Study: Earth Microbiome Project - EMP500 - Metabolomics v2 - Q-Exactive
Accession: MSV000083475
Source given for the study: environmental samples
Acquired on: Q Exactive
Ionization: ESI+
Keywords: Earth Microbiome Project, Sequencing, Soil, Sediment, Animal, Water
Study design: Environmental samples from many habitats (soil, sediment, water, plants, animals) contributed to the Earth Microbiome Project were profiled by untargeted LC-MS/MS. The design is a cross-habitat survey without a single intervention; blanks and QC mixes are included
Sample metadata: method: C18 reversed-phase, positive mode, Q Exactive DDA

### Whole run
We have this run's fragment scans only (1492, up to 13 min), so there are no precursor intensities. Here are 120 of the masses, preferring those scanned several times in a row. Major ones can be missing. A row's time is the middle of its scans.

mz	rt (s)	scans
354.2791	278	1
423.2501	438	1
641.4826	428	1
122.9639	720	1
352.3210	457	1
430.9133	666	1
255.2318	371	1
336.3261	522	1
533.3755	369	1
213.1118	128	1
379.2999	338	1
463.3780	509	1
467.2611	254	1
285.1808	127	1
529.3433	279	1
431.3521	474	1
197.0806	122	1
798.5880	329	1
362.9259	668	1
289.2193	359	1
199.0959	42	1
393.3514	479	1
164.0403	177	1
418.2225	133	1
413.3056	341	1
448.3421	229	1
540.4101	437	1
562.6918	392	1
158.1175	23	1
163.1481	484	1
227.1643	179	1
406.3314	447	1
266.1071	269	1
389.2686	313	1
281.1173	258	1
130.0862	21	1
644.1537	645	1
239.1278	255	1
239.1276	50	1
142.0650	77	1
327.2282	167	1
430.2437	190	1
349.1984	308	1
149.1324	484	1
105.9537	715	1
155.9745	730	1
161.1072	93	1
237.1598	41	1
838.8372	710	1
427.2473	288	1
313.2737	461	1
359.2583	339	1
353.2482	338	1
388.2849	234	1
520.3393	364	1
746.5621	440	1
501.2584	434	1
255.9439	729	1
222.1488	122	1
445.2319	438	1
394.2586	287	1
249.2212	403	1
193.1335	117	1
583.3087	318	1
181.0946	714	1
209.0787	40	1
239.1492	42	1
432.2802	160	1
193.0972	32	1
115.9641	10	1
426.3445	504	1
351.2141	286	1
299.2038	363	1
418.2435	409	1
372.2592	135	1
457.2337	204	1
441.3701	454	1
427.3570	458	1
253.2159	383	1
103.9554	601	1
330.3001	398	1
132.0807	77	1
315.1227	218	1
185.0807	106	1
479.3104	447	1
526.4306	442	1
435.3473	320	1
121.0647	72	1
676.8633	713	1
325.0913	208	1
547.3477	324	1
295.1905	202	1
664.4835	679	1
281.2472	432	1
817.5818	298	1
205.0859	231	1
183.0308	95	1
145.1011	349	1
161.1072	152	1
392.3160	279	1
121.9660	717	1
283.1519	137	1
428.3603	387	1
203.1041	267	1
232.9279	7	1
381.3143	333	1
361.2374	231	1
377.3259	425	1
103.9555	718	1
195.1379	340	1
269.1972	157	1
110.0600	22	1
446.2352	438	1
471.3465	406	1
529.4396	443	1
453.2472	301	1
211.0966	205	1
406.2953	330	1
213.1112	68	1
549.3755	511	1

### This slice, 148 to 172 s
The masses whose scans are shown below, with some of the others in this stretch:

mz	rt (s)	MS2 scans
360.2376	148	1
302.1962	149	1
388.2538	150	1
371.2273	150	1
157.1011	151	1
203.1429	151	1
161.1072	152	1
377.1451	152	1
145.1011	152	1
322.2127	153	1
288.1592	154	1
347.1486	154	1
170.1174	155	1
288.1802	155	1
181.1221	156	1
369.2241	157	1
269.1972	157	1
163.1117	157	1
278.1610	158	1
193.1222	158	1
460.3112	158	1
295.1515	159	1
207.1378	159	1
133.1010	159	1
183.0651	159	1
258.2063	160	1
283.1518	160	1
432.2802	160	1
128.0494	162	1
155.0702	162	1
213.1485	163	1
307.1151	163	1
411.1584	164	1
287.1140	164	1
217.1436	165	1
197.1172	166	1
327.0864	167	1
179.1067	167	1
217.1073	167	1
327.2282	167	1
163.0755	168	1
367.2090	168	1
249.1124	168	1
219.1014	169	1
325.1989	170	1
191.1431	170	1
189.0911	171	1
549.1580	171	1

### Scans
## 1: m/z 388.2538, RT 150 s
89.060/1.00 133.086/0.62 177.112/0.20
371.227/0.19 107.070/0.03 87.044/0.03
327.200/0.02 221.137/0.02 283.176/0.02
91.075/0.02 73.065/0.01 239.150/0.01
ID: [M+NH4]+ of C16H34O9: Octaethylene glycol, OCCOCCOCCOCCOCCOCCOCCOCCO. Likely class: Organooxygen compounds.
Structure candidates for C16H34O9 [M+NH4]+, most likely first: 0.91 Octaethylene glycol, OCCOCCOCCOCCOCCOCCOCCOCCO; 0.09 something else

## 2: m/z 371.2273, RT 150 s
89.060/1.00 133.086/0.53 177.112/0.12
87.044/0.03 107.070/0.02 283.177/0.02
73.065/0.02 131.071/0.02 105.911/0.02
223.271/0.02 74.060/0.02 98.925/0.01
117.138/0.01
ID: Appears at about the same time as scan 1, and the two masses fit one molecule, C16H34O9, as [M+NH4]+ there and [M+H]+ here. Assigned ions: 177.112 C8H17O4+, 89.060 C4H9O2+. [M+H]+ of C16H34O9: Octaethylene glycol, OCCOCCOCCOCCOCCOCCOCCOCCO. Likely class: Organooxygen compounds.
Structure candidates for C16H34O9 [M+H]+, most likely first: 0.92 Octaethylene glycol, OCCOCCOCCOCCOCCOCCOCCOCCO; 0.08 something else

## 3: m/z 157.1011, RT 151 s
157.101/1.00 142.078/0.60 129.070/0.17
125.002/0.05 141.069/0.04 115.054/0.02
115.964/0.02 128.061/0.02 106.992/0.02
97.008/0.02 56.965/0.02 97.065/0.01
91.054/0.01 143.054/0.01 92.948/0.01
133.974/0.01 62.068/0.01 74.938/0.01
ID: Composition C12H13+; not identified further.

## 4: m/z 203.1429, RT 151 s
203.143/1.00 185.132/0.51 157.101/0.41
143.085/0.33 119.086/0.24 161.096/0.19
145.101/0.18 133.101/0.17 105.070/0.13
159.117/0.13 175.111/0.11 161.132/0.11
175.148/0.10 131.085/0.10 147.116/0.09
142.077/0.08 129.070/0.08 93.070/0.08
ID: Composition C14H19O+; not identified further.

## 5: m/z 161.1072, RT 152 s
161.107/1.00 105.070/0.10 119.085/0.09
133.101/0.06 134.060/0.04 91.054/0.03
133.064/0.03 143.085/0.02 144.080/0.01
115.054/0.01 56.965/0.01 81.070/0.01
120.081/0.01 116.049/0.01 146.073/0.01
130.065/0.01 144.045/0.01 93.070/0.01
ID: Composition C10H13N2+; not identified further.

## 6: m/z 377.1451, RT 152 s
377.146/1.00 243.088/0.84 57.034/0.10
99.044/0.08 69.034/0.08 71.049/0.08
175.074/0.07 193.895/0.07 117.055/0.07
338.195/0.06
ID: Fragment formulas: 243.088 C12H11N4O2+, 57.034 C3H5O+. Level 3: C17H20N4O6 | [M+H]+ | Riboflavin or isomer | Cc1cc2nc3c(O)nc(=O)nc-3n(CC(O)C(O)C(O)CO)c2cc1C. Belongs to Organoheterocyclic compounds / Pteridines and derivatives.

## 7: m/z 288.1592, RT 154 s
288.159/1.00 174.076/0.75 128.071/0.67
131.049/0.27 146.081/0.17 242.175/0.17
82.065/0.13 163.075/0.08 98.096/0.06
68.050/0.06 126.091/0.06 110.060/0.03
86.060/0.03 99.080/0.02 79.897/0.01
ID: Ion formula probably C17H22NO3+.

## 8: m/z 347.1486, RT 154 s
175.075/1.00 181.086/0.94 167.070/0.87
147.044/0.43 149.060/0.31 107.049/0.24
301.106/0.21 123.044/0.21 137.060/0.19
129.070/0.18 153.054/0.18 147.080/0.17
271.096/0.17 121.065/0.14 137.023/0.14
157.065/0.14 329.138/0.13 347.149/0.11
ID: Assigned ions: 181.086 C10H13O3+, 175.075 C11H11O2+. Composition C19H23O6+; not identified further.

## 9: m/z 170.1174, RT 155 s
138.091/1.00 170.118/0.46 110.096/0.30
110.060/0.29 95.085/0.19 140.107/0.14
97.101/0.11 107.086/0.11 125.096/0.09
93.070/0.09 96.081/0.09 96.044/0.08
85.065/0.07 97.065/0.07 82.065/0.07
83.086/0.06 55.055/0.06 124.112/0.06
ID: Composition C9H16NO2+; not identified further.

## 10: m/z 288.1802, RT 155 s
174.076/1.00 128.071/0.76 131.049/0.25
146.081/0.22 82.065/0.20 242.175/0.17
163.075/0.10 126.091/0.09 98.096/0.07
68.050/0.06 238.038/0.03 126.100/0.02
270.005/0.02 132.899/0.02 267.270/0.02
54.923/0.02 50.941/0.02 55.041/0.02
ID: Fragment formulas: 174.076 C7H12NO4+, 146.081 C6H12NO3+, 131.049 C9H7O+, 128.071 C6H10NO2+. Ion C14H26NO5+, likely [M+H]+ of C14H25NO5; structure open. Likely class: Carboxylic acids and derivatives.

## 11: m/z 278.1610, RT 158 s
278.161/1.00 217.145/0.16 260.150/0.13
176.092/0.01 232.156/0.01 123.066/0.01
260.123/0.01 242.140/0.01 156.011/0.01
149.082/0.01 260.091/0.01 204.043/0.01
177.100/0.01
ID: Peaks explained: 260.150 C13H18N5O+, 217.145 C12H17N4+, 176.092 C8H10N5+. Ion formula probably C13H20N5O2+.
Structure candidates for C13H19N5O2 [M+H]+, most likely first: 0.31 CCc1nc2ncnn2c(N)c1CCCCCC(=O)O; 0.69 something else

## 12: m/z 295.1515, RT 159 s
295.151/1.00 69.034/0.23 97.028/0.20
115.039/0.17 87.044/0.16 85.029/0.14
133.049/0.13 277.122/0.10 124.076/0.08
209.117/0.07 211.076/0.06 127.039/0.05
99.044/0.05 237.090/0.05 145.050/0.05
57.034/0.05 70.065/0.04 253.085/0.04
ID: Small ions: 115.039 C5H7O3+, 97.028 C5H5O2+, 87.044 C4H7O2+, 85.029 C4H5O2+, 69.034 C4H5O+.

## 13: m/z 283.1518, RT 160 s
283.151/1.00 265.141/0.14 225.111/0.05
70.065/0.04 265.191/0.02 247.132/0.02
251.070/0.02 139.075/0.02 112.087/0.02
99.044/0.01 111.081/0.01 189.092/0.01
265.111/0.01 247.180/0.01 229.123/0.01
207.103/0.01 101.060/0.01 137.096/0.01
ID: Tentative formulas, best first: C11H19N6O3+, score 0.44. Losses from the precursor: H2O to 265.141. Small ions: 112.087 C5H10N3+, 111.081 C7H11O+, 101.060 C5H9O2+, 99.044 C5H7O2+, 70.065 C4H8N+.

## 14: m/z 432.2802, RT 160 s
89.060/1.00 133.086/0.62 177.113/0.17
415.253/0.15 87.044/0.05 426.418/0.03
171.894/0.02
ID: [M+NH4]+ of C18H38O10, probably Nonaethylene glycol, OCCOCCOCCOCCOCCOCCOCCOCCOCCO. Likely class: Organooxygen compounds.
Structure candidates for C18H38O10 [M+NH4]+, most likely first: 0.88 Nonaethylene glycol, OCCOCCOCCOCCOCCOCCOCCOCCOCCO; 0.12 something else

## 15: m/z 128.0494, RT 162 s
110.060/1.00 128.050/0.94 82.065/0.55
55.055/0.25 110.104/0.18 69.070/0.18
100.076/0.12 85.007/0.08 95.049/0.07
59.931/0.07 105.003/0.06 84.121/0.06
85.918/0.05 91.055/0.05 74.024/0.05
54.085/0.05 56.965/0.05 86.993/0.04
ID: Ion formula probably C9H6N+. Another ion of the same compound would help confirm this.

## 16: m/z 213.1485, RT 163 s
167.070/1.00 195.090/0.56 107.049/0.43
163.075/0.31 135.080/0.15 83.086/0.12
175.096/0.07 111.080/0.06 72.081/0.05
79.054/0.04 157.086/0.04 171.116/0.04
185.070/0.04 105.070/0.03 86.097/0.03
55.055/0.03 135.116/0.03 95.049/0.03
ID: Ion formula probably C12H21O3+. Some main peaks are unassigned, so the spectrum may be mixed.

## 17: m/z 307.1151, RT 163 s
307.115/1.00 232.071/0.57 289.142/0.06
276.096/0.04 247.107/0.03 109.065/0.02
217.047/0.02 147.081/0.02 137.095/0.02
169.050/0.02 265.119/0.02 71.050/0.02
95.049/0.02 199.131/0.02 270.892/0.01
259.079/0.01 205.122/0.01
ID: Ion C14H20NaO6+, likely [M+Na]+ of C14H20O6; structure open. Likely class: Cinnamyl alcohols.
Structure candidates for C14H20O6 [M+Na]+, most likely first: 0.48 COc1cc(C=CCO)cc(OC)c1OC(CO)CO; 0.52 something else

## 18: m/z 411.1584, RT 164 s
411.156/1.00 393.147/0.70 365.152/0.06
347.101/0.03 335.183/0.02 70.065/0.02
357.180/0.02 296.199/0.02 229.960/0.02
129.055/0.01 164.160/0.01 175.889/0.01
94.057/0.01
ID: Tentative formulas, best first: C22H24ClN4O2+, score 0.23. Losses from the precursor: H2O to 393.147.

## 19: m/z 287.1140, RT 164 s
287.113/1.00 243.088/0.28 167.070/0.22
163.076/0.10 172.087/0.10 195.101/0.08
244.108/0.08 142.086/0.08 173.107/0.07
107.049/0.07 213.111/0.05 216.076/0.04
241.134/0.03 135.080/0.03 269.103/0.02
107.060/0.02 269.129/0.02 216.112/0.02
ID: Tentatively 10-(2-hydroxyethyl)-7,8-dimethylbenzo[g]pteridine-2,4-dione, Cc1cc2nc3c(=O)[nH]c(=O)nc-3n(CCO)c2cc1C (C14H14N4O3, [M+H]+). Likely class: Pteridines and derivatives.
Structure candidates for C14H14N4O3 [M+H]+, most likely first: 0.53 10-(2-hydroxyethyl)-7,8-dimethylbenzo[g]pteridine-2,4-dione, Cc1cc2nc3c(=O)[nH]c(=O)nc-3n(CCO)c2cc1C; 0.03 Cc1cc2nc3nc(O)n(CCO)c(=O)c3nc2cc1C (in silico); 0.44 something else

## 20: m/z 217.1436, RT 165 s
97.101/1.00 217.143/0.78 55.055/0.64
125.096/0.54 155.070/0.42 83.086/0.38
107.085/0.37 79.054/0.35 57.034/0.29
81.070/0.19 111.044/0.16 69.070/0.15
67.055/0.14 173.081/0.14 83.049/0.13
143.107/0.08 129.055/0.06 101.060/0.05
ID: Tentatively the lipid MG 8:0;O (C11H22O5, [M+H-H2O]+).

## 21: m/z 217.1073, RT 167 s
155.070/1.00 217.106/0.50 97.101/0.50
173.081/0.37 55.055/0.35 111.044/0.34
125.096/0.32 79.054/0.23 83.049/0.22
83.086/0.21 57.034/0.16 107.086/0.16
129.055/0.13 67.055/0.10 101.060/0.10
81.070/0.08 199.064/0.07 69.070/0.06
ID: Ion formula probably C10H17O5+. A better scan would help confirm this.

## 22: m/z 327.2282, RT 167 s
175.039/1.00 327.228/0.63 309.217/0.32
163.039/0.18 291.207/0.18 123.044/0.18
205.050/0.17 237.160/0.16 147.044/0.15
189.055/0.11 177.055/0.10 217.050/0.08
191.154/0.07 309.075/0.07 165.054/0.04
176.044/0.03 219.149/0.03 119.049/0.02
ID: Losses from the precursor: H2O to 309.217, 2 H2O to 291.207. Small ions: 123.044 C7H7O2+.

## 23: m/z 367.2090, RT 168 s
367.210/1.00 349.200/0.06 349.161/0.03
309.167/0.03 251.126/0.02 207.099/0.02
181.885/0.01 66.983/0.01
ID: Composition C18H32NaO6+; not identified further.

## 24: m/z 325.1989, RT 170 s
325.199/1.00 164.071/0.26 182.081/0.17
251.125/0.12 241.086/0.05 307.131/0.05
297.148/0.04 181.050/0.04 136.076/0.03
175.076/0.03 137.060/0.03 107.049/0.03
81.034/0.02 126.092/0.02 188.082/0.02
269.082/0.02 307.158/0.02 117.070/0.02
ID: Small ions: 136.076 C8H10NO+, 126.092 C7H12NO+, 117.070 C9H9+, 107.049 C7H7O+, 81.034 C5H5O+.

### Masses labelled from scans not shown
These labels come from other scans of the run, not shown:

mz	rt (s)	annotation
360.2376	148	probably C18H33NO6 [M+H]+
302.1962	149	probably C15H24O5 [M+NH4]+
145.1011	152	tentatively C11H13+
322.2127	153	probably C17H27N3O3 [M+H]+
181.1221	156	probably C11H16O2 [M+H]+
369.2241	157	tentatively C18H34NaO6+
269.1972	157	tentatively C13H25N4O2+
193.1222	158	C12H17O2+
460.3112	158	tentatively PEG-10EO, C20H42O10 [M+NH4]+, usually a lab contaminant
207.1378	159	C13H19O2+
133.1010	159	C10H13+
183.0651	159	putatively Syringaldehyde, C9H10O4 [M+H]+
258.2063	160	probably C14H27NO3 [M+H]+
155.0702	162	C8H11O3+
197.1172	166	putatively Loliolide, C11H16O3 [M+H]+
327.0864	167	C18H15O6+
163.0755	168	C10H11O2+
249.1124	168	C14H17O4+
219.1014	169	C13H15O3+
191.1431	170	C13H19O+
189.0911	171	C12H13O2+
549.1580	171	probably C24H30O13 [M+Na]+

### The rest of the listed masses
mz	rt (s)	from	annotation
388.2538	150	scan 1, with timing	probably [M+NH4]+ of the molecule that gives 371.2273 (Octaethylene glycol), usually a lab contaminant
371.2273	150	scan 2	Octaethylene glycol, C16H34O9 [M+H]+, usually a lab contaminant
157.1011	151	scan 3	C12H13+
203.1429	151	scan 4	C14H19O+
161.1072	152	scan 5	C10H13N2+
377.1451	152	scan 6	tentatively Riboflavin or an isomer, C17H20N4O6 [M+H]+
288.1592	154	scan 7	tentatively C17H22NO3+
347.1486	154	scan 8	C19H23O6+
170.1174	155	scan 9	C9H16NO2+
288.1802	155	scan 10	probably C14H25NO5 [M+H]+
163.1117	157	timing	probably [M+H-H2O]+ of the molecule that gives 181.1221 (C11H16O2)
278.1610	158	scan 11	tentatively C13H20N5O2+
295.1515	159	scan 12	not assigned
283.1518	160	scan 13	not assigned
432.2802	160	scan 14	likely Nonaethylene glycol, C18H38O10 [M+NH4]+, usually a lab contaminant
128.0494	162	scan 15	tentatively C9H6N+
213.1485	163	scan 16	tentatively C12H21O3+ (the spectrum may be mixed)
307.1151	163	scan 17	probably C14H20O6 [M+Na]+
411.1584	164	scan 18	not assigned
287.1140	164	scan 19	tentatively 10-(2-hydroxyethyl)-7,8-dimethylbenzo[g]pteridine-2,4-dione, C14H14N4O3 [M+H]+
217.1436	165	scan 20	tentatively MG 8:0;O, C11H22O5 [M+H-H2O]+
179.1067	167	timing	probably [M+H-H2O]+ of the molecule that gives 197.1172 (putatively Loliolide)
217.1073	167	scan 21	tentatively C10H17O5+
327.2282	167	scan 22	not assigned
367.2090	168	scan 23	probably C18H32NaO6+
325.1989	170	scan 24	not assigned

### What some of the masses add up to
- At 150 s, 2 masses probably come from one molecule, Octaethylene glycol (C16H34O9), usually a lab contaminant: 371.2273 [M+H]+ and 388.2538 [M+NH4]+.
- At 156 s, 2 masses probably come from one molecule, C11H16O2: 181.1221 [M+H]+ and 163.1117 [M+H-H2O]+.
- At 166 s, 2 masses probably come from one molecule, putatively Loliolide (C11H16O3): 197.1172 [M+H]+ and 179.1067 [M+H-H2O]+.